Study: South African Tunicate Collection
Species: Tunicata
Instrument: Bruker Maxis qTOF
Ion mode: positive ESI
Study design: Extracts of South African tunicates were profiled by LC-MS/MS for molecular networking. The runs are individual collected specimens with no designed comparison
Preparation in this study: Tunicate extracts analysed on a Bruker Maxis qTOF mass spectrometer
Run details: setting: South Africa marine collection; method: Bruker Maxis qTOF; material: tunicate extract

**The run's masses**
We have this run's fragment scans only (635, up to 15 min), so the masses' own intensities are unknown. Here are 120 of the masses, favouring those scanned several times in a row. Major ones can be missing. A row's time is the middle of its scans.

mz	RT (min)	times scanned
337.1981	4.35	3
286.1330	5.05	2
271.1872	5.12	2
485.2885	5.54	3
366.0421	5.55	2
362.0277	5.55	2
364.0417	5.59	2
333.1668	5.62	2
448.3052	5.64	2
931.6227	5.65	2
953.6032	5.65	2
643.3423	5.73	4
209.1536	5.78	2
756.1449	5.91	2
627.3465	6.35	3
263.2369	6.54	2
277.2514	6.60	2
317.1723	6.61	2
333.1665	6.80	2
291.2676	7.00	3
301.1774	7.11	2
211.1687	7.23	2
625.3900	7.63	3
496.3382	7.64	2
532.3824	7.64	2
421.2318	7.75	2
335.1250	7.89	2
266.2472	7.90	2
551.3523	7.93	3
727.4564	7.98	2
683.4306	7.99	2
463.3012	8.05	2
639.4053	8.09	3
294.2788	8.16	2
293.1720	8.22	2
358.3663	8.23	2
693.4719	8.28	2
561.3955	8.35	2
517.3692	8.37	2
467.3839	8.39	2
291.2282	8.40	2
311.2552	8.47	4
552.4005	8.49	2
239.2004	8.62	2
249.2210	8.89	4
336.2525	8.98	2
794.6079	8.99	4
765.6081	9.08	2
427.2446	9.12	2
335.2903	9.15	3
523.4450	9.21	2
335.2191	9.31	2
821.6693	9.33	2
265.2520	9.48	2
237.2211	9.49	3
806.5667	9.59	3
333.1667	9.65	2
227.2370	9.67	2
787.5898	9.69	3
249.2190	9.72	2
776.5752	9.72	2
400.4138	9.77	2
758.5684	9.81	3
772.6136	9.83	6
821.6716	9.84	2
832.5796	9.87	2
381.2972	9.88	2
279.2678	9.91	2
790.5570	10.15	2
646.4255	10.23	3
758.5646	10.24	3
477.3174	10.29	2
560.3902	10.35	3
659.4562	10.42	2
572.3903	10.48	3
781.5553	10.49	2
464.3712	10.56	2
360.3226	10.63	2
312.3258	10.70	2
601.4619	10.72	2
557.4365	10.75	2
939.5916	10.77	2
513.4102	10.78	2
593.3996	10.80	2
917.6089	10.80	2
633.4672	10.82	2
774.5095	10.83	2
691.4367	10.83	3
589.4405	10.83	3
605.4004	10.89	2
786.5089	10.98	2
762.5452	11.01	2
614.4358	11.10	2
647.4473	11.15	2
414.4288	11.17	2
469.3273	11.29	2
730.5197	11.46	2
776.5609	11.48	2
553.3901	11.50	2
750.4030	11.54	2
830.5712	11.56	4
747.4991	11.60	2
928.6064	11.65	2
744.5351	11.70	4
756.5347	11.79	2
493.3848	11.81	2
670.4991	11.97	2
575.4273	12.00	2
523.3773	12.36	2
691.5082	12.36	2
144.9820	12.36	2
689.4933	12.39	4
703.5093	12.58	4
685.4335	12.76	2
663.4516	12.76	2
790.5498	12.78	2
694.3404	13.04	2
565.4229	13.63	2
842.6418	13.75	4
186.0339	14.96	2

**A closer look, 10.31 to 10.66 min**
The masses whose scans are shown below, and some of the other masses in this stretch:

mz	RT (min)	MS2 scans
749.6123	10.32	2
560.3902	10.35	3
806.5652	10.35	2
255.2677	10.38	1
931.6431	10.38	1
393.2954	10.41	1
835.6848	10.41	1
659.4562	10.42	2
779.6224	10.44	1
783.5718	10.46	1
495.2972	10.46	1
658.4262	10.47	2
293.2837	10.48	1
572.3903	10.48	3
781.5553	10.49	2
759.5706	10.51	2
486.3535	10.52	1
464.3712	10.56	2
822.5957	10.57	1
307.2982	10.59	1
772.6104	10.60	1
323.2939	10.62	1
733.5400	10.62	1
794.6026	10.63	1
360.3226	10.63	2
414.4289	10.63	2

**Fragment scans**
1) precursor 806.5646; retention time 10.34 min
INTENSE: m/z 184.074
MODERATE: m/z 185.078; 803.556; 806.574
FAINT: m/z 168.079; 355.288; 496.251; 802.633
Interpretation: [M+H]+ of PC 38:6, C46H80NO8P (rule-based lipid annotation).
Annotated peaks: m/z 806.574 precursor | m/z 496.251 C25H39NO7P+ | m/z 184.074 C5H15NO4P+ | m/z 168.079 C5H15NO3P+

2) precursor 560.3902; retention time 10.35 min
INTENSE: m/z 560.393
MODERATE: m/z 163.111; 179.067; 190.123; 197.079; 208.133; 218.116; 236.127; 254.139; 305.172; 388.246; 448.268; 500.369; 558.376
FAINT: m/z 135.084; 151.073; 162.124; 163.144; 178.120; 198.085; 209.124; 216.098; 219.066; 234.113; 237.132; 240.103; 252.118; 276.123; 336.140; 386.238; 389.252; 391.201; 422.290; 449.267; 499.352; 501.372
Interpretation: C31H55NNaO6+; most likely C31H55NO6 as [M+Na]+. No structure assigned. A better scan would help confirm this.
Annotated peaks: m/z 560.393 precursor | m/z 500.369 C29H51NNaO4+ (loss of C2H4O2) | m/z 448.268 C23H39NNaO6+ | m/z 388.246 C21H35NNaO4+ | m/z 305.172 C16H26NaO4+ | m/z 254.139 C13H20NO4+ | m/z 240.103 C15H14NO2+ | m/z 237.132 C10H21O6+ | m/z 234.113 C13H16NO3+ | m/z 219.066 C12H11O4+ | m/z 208.133 C12H18NO2+ | m/z 197.079 C8H14NaO4+ | m/z 190.123 C12H16NO+ | m/z 179.067 C8H12NaO3+ | m/z 178.120 C9H17NNaO+ | m/z 163.111 C9H16NaO+ | m/z 162.124 C9H17NNa+ | m/z 151.073 C7H12NaO2+

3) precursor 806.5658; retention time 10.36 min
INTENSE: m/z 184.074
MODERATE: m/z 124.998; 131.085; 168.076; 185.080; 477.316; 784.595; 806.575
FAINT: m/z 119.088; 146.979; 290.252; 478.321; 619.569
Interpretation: C46H81NO8P+; most likely C46H80NO8P as [M+H]+. No structure assigned. Likely class: Glycerophospholipids.
Annotated peaks: m/z 806.575 precursor | m/z 619.569 C40H75O4+ | m/z 477.316 C28H46O4P+ | m/z 185.080 C9H13O4+ | m/z 184.074 C5H15NO4P+ | m/z 131.085 C10H11+

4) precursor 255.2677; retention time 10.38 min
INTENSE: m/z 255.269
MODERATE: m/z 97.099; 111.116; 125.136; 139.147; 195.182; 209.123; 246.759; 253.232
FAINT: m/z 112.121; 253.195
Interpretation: Best ion formula, uncertain: C17H35O+.

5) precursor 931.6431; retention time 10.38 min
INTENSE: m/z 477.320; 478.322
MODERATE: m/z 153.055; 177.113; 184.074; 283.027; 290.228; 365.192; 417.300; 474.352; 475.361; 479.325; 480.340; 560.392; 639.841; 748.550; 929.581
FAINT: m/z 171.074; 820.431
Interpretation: Best ion formula, uncertain: C52H92NaO12+.
Annotated peaks: m/z 283.027 C6H12NaO11+ | m/z 153.055 C8H9O3+

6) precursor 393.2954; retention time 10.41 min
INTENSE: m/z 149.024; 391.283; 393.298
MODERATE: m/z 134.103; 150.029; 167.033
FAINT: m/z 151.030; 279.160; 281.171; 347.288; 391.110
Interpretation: Best ion formula, uncertain: C22H42NaO4+. A better scan would help confirm this.

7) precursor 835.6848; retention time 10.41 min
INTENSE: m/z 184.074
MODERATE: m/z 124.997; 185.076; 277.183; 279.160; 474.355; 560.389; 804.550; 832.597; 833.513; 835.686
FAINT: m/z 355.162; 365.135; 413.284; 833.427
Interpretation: C46H96N2O8P+; most likely C46H95N2O8P as [M+H]+. No structure assigned.
Annotated peaks: m/z 835.686 precursor | m/z 279.160 C16H23O4+ | m/z 184.074 C5H15NO4P+

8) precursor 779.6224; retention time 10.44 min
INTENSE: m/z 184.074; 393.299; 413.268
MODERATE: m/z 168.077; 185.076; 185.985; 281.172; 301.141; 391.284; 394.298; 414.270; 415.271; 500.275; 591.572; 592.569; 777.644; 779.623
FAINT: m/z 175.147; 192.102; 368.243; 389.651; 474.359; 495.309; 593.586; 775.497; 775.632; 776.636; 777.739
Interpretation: A weak lead: PC 34:0, C42H84NO8P, [M+NH4]+.
Annotated peaks: m/z 779.623 precursor | m/z 592.569 C38H74NO3+ | m/z 591.572 C39H75O3+ | m/z 495.309 C24H48O8P+ | m/z 368.243 C20H34NO5+ | m/z 192.102 C11H14NO2+ | m/z 184.074 C5H15NO4P+

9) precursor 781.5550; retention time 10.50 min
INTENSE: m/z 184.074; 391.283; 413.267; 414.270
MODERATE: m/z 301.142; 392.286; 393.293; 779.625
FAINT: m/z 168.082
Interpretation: The ion is C44H79NO8P+. Likely class: Glycerophospholipids. The selected precursor is its M+1 isotope peak.

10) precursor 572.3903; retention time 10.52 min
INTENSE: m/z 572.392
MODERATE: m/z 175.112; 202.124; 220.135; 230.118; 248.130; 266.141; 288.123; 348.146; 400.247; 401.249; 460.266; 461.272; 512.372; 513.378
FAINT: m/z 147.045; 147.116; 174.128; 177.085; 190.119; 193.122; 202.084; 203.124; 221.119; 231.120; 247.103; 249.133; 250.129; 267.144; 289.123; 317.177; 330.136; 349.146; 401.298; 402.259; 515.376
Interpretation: Precursor loses C2H4O2 to 512.372. Small ions: 174.128 C12H16N+. Formula: undetermined. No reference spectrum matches.

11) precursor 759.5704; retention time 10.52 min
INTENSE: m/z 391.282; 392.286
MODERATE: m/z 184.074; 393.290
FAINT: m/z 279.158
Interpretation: Best ion formula, uncertain: C44H80NaO8+.

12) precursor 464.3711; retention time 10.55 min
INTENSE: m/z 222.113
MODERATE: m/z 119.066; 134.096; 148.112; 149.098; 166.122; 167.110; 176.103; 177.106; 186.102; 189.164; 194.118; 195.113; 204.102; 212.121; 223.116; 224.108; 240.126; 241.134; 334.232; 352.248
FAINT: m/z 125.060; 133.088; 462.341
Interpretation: The ion is C28H50NO4+. Likely class: Fatty Acyls.
Annotated peaks: m/z 352.248 C20H34NO4+ | m/z 222.113 C12H16NO3+ | m/z 204.102 C12H14NO2+ | m/z 194.118 C11H16NO2+ | m/z 189.164 C14H21+ | m/z 166.122 C10H16NO+ | m/z 148.112 C10H14N+ | m/z 134.096 C9H12N+ | m/z 125.060 C7H9O2+

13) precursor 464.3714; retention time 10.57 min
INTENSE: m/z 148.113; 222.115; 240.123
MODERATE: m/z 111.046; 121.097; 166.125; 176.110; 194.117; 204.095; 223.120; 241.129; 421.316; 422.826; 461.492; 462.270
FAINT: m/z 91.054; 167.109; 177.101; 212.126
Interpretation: The ion is C28H50NO4+. Likely class: Fatty Acyls.
Annotated peaks: m/z 240.123 C12H18NO4+ | m/z 222.115 C12H16NO3+ | m/z 194.117 C11H16NO2+ | m/z 148.113 C10H14N+ | m/z 91.054 C7H7+

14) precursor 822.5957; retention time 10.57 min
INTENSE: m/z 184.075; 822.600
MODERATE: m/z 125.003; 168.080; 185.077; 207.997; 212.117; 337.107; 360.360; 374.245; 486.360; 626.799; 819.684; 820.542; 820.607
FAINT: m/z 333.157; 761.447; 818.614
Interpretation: Best ion formula, uncertain: C47H85NO8P+. Likely class: Glycerophospholipids.
Annotated peaks: m/z 822.600 precursor | m/z 374.245 C19H37NO4P+ | m/z 168.080 C5H15NO3P+

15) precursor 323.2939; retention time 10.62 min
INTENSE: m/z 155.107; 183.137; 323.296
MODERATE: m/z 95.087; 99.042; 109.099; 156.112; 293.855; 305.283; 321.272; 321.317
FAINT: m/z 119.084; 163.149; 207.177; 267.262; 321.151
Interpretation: Best ion formula, uncertain: C21H39O2+. A better scan would help confirm this.
Structure candidates for C21H38O2 [M+H]+, most likely first: decyl undec-10-ynoate, C#CCCCCCCCCC(=O)OCCCCCCCCCC (0.12) | 3-Hexadecyl-5-methylfuran-2(5H)-one, CCCCCCCCCCCCCCCCC1=CC(C)OC1=O (0.07) | other (0.81)
Annotated peaks: m/z 323.296 precursor | m/z 305.283 C21H37O+ (loss of H2O) | m/z 183.137 C11H19O2+ | m/z 163.149 C12H19+ | m/z 155.107 C9H15O2+ | m/z 95.087 C7H11+

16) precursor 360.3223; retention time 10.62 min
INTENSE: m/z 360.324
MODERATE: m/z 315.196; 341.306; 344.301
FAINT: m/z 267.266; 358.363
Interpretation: Best ion formula, uncertain: C22H43NNaO+. Another ion of the same compound would help confirm this.

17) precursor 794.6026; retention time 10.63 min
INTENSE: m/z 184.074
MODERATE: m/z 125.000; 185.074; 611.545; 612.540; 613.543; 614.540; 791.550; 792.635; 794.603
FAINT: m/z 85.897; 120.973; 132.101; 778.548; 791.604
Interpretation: Probably PC O-38:5, C46H84NO7P, as [M+H]+.
Annotated peaks: m/z 794.603 precursor | m/z 612.540 C40H70NO3+ | m/z 184.074 C5H15NO4P+ | m/z 125.000 C2H6O4P+

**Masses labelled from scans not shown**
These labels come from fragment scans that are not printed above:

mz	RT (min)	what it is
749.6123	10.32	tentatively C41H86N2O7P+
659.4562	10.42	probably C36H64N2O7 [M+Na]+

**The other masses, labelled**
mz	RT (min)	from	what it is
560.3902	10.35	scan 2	probably C31H55NO6 [M+Na]+
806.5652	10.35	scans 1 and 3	PC 38:6, C46H80NO8P [M+H]+
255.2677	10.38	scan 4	tentatively C17H35O+
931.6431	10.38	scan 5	tentatively C52H92NaO12+
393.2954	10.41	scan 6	tentatively C22H42NaO4+
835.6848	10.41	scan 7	probably C46H95N2O8P [M+H]+
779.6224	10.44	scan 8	tentatively PC 34:0, C42H84NO8P [M+NH4]+
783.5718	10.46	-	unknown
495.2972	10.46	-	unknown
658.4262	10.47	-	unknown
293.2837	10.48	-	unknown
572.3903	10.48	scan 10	unknown
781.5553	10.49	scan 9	perhaps an isotope peak of C44H79NO8P+
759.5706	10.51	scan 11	tentatively C44H80NaO8+
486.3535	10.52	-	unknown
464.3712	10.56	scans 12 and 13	C28H50NO4+
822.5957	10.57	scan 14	tentatively C47H85NO8P+
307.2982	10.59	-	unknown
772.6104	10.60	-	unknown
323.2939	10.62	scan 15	tentatively C21H39O2+
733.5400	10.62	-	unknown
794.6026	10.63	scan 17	likely PC O-38:5, C46H84NO7P [M+H]+
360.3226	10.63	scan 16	tentatively C22H43NNaO+
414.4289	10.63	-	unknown